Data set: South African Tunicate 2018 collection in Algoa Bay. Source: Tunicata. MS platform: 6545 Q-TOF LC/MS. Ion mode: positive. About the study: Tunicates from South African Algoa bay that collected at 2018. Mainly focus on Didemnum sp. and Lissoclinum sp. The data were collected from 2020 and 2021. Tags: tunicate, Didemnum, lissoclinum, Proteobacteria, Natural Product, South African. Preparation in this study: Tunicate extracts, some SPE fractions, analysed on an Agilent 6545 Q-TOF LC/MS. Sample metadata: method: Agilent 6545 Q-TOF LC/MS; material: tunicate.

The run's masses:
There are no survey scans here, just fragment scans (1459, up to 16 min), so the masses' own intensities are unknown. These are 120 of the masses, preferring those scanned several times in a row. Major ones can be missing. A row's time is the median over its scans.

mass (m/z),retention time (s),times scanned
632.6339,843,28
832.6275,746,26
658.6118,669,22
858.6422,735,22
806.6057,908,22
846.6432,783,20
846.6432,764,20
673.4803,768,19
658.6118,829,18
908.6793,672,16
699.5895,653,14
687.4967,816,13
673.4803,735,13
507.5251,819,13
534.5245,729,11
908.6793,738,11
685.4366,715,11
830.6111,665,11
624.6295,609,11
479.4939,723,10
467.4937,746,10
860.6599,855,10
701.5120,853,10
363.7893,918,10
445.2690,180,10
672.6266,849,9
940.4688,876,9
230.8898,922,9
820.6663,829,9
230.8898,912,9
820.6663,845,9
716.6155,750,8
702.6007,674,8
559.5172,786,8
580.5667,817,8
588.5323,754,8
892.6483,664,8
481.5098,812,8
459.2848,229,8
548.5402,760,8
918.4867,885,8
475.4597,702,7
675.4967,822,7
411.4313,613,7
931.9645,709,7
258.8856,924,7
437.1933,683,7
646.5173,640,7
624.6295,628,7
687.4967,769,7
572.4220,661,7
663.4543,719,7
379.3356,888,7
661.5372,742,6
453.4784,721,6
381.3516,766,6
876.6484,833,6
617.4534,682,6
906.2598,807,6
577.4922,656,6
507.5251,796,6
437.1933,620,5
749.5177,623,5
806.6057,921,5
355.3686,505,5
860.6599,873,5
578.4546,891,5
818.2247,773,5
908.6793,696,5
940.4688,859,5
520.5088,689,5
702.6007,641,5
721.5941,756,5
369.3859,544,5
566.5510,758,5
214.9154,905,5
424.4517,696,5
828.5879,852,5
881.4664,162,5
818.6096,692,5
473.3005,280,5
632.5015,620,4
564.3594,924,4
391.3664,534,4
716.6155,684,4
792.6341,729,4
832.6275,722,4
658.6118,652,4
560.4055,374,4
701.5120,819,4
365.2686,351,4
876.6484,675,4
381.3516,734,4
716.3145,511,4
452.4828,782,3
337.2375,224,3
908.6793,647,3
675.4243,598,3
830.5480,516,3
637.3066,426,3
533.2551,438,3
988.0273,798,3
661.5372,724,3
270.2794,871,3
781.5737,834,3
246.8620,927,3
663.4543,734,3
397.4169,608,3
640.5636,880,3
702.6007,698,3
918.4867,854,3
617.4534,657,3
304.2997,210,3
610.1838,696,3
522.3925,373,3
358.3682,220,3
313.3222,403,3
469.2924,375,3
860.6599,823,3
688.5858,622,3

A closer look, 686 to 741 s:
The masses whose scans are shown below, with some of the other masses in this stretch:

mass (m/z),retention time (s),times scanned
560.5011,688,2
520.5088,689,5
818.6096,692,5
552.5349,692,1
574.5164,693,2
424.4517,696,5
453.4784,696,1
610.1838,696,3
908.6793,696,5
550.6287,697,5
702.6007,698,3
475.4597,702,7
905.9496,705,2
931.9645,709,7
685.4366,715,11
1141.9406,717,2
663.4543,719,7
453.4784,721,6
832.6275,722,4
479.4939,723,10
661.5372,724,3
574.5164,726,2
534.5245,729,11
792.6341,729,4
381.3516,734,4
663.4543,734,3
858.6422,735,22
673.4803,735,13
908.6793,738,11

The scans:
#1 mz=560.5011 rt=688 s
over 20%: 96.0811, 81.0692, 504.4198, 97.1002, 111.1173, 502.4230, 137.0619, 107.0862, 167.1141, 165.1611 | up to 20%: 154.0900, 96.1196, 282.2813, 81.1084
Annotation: Small ions: 111.1173 C8H15+, 107.0862 C8H11+, 97.1002 C7H13+, 96.0811 C6H10N+, 81.0692 C6H9+. Formula: undetermined. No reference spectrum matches.

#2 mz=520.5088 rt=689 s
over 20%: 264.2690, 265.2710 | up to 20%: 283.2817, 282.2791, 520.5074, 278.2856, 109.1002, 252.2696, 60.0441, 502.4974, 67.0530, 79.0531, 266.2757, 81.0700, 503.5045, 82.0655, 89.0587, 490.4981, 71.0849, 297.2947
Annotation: Cer 18:1;O2/16:0, C34H67NO3, [M+H-H2O]+; ceramide by its class-specific fragments.
Peaks: 520.5074 C34H66NO2+ (precursor); 282.2791 C18H36NO+; 264.2690 C18H34N+; 109.1002 C8H13+; 60.0441 C2H6NO+

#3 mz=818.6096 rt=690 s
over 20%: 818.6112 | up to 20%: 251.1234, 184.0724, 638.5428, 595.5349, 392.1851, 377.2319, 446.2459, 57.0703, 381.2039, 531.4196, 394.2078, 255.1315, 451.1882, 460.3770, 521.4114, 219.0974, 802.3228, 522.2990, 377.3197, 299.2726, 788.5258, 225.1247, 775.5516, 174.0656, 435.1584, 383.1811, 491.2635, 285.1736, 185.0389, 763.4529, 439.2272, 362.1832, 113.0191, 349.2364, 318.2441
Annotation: Precursor loses C6H12O6 to 638.5428. Small ions: 57.0703 C4H9+. Formula: undetermined. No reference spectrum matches.

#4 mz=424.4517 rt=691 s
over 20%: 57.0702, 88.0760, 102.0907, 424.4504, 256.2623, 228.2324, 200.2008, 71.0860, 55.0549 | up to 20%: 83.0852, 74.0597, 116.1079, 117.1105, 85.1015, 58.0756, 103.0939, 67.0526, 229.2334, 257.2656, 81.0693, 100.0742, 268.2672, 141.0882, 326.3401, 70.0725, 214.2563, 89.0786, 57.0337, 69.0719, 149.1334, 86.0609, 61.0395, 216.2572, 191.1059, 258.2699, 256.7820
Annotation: C28H58NO+; most likely C28H57NO as [M+H]+. No structure assigned.
Chance of each structure for C28H57NO [M+H]+: N-dodecylhexadecanamide, CCCCCCCCCCCCCCCC(=O)NCCCCCCCCCCCC 0.13; N-hexadecyldodecanamide, CCCCCCCCCCCCCCCCNC(=O)CCCCCCCCCCC 0.13; N-tetradecyltetradecanamide, CCCCCCCCCCCCCCNC(=O)CCCCCCCCCCCCC 0.06; not listed 0.68
Peaks: 424.4504 C28H58NO+ (precursor); 326.3401 C21H44NO+; 256.2623 C16H34NO+; 228.2324 C14H30NO+; 200.2008 C12H26NO+; 102.0907 C5H12NO+; 88.0760 C4H10NO+; 85.1015 C6H13+; 83.0852 C6H11+; 81.0693 C6H9+; 74.0597 C3H8NO+; 71.0860 C5H11+; 57.0702 C4H9+; 55.0549 C4H7+

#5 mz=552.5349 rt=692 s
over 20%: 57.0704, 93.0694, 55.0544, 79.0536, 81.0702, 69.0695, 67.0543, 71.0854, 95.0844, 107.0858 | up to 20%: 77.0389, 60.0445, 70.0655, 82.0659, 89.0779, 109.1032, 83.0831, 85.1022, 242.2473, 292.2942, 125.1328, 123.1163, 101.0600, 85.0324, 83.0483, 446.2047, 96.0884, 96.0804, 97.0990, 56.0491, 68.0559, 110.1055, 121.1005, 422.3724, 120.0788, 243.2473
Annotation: Ion formula probably C35H70NO3+.
Peaks: 242.2473 C15H32NO+; 125.1328 C9H17+; 123.1163 C9H15+; 107.0858 C8H11+; 101.0600 C5H9O2+; 96.0804 C6H10N+; 95.0844 C7H11+; 93.0694 C7H9+; 83.0483 C5H7O+; 82.0659 C5H8N+; 81.0702 C6H9+; 79.0536 C6H7+; 77.0389 C6H5+; 71.0854 C5H11+; 70.0655 C4H8N+; 69.0695 C5H9+; 67.0543 C5H7+; 60.0445 C2H6NO+; 57.0704 C4H9+; 55.0544 C4H7+

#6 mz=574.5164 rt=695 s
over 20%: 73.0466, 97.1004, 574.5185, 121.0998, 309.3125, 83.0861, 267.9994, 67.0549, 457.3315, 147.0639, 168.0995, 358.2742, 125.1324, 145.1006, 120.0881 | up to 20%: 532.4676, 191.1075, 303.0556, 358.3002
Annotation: Ion formula probably C35H69NNaO3+. Another ion of the same compound would help confirm this.

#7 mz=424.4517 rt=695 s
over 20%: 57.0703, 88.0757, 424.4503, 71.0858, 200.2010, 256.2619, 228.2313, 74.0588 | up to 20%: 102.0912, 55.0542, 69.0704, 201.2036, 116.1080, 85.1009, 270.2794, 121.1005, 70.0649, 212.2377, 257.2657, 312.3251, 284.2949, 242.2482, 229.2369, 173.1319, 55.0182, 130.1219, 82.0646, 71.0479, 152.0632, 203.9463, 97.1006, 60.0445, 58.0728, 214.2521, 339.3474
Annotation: C28H58NO+; most likely C28H57NO as [M+H]+. No structure assigned.
Chance of each structure for C28H57NO [M+H]+: N-dodecylhexadecanamide, CCCCCCCCCCCCCCCC(=O)NCCCCCCCCCCCC 0.13; N-hexadecyldodecanamide, CCCCCCCCCCCCCCCCNC(=O)CCCCCCCCCCC 0.13; N-tetradecyltetradecanamide, CCCCCCCCCCCCCCNC(=O)CCCCCCCCCCCCC 0.06; not listed 0.68
Peaks: 424.4503 C28H58NO+ (precursor); 312.3251 C20H42NO+; 284.2949 C18H38NO+; 270.2794 C17H36NO+; 256.2619 C16H34NO+; 242.2482 C15H32NO+; 228.2313 C14H30NO+; 212.2377 C14H30N+; 200.2010 C12H26NO+; 121.1005 C9H13+; 102.0912 C5H12NO+; 88.0757 C4H10NO+; 85.1009 C6H13+; 71.0858 C5H11+; 70.0649 C4H8N+; 69.0704 C5H9+; 57.0703 C4H9+; 55.0542 C4H7+; 55.0182 C3H3O+

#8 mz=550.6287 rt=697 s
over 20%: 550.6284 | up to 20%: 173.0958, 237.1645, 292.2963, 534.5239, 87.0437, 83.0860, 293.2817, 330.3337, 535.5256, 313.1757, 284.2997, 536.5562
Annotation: Ion formula probably C38H80N+.

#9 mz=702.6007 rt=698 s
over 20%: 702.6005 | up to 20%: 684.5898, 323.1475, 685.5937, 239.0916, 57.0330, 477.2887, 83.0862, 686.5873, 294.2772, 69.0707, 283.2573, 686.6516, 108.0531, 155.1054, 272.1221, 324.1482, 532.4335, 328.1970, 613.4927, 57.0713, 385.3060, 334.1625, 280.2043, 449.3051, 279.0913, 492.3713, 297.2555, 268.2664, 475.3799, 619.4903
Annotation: Ion formula probably C44H80NO5+.

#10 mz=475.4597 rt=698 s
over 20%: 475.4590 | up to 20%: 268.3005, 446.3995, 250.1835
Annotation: C29H60N2NaO+; most likely C29H60N2O as [M+Na]+. No structure assigned. Another ion of the same compound would help confirm this.
Peaks: 475.4590 C29H60N2NaO+ (precursor); 268.3005 C18H38N+

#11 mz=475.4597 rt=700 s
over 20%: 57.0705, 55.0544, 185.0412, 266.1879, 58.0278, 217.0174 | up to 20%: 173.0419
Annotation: Ion formula probably C29H60N2NaO+. Another ion of the same compound would help confirm this.
Peaks: 58.0278 C2H4NO+; 57.0705 C4H9+; 55.0544 C4H7+

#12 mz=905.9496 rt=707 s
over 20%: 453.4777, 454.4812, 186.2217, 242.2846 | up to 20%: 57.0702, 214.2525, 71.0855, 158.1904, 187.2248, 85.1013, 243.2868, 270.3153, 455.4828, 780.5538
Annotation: Elutes with scan 10, and the two masses fit one molecule, C29H60N2O, as [M+Na]+ there and [2M+H]+ here. So this ion is probably C58H121N4O2+.
Peaks: 453.4777 C29H61N2O+; 270.3153 C18H40N+; 242.2846 C16H36N+; 214.2525 C14H32N+; 186.2217 C12H28N+; 158.1904 C10H24N+; 85.1013 C6H13+; 71.0855 C5H11+; 57.0702 C4H9+

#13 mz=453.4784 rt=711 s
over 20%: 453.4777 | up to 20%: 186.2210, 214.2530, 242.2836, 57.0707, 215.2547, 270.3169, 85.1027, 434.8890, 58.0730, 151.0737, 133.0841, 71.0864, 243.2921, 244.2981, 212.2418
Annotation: Ion formula probably C29H61N2O+. A better scan would help confirm this.
Chance of each structure for C29H60N2O [M+H]+: 26-methylheptacosylurea, CC(C)CCCCCCCCCCCCCCCCCCCCCCCCCNC(N)=O 0.08; octacosylurea, CCCCCCCCCCCCCCCCCCCCCCCCCCCCNC(N)=O 0.03; not listed 0.89
Peaks: 453.4777 C29H61N2O+ (precursor); 242.2836 C16H36N+; 214.2530 C14H32N+; 186.2210 C12H28N+; 71.0864 C5H11+; 57.0707 C4H9+

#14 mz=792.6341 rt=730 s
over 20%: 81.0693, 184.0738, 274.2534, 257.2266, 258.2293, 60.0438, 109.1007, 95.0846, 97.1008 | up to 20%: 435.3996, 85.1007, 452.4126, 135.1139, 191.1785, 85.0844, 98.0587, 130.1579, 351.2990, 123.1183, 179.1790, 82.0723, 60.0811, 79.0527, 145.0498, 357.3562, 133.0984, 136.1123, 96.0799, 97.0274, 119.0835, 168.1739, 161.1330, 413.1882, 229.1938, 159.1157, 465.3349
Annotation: Small ions: 168.1739 C11H22N+, 161.1330 C12H17+, 159.1157 C12H15+, 136.1123 C9H14N+, 130.1579 C8H20N+, 109.1007 C8H13+, 97.1008 C7H13+, 96.0799 C6H10N+, 95.0846 C7H11+, 85.1007 C6H13+, 81.0693 C6H9+, 60.0811 C3H10N+, 60.0438 C2H6NO+. Formula: undetermined. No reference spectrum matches.

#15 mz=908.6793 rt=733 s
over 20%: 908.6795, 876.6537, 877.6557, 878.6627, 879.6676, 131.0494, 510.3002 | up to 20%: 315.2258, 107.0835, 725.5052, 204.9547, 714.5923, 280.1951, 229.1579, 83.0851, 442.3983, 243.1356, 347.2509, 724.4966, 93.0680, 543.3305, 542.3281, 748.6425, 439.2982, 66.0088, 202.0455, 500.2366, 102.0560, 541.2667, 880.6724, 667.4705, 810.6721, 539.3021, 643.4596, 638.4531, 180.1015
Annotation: Precursor loses CH4O to 876.6537. Small ions: 83.0851 C6H11+. Formula: undetermined. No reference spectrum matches.

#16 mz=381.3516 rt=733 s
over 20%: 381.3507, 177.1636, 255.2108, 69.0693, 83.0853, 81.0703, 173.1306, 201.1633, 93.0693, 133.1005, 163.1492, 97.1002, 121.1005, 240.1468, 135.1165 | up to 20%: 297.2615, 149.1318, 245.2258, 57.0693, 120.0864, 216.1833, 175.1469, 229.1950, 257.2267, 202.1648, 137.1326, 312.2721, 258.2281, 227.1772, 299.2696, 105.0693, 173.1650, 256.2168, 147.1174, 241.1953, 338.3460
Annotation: Ion formula probably C28H45+.
Peaks: 381.3507 C28H45+ (precursor); 257.2267 C19H29+; 255.2108 C19H27+; 245.2258 C18H29+; 241.1953 C18H25+; 229.1950 C17H25+; 201.1633 C15H21+; 177.1636 C13H21+; 175.1469 C13H19+; 149.1318 C11H17+; 147.1174 C11H15+; 137.1326 C10H17+; 135.1165 C10H15+; 133.1005 C10H13+; 121.1005 C9H13+; 105.0693 C8H9+; 97.1002 C7H13+; 93.0693 C7H9+; 83.0853 C6H11+; 81.0703 C6H9+; 69.0693 C5H9+; 57.0693 C4H9+

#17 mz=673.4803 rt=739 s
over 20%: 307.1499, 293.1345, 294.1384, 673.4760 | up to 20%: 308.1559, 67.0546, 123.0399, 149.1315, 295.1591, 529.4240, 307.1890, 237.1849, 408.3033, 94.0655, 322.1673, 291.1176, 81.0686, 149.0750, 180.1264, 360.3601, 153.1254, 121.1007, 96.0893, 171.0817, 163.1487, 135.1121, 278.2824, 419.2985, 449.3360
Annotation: Ion formula probably C37H70O8P+. A better scan would help confirm this.

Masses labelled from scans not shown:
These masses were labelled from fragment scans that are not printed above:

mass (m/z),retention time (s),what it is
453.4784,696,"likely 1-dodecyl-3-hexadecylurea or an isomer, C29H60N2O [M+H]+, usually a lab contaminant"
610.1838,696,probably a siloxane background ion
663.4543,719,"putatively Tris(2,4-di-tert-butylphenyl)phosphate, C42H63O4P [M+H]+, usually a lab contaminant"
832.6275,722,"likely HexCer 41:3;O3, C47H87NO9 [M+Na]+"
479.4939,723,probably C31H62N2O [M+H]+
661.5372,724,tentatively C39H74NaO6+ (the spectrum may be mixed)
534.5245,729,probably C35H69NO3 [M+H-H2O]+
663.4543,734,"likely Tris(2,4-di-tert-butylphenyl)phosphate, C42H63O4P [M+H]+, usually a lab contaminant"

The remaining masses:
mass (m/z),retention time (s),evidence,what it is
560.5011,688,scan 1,no label
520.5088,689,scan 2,"Cer 18:1;O2/16:0, C34H67NO3 [M+H-H2O]+"
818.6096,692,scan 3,no label
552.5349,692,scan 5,tentatively C35H70NO3+
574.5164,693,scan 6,tentatively C35H69NNaO3+
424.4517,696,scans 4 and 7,probably C28H57NO [M+H]+
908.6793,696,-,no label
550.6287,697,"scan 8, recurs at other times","tentatively C38H80N+ (perhaps background, or a peak's tail)"
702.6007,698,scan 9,tentatively C44H80NO5+
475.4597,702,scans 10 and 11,probably C29H60N2O [M+Na]+
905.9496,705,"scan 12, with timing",probably [2M+H]+ of the molecule that gives 475.4597 (C29H60N2O)
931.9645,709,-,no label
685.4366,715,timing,"probably [M+Na]+ of the molecule that gives 663.4543 (putatively Tris(2,4-di-tert-butylphenyl)phosphate), usually a lab contaminant"
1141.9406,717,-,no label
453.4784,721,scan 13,tentatively C29H61N2O+
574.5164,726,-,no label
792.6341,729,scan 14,no label
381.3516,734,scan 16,tentatively C28H45+
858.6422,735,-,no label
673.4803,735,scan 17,tentatively C37H70O8P+
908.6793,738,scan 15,no label

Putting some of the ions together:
- At 702 s, 2 masses probably come from one molecule, C29H60N2O: 475.4597 [M+Na]+ and 905.9496 [2M+H]+.
- At 719 s, 2 masses probably come from one molecule, putatively Tris(2,4-di-tert-butylphenyl)phosphate (C42H63O4P), usually a lab contaminant: 663.4543 [M+H]+ and 685.4366 [M+Na]+.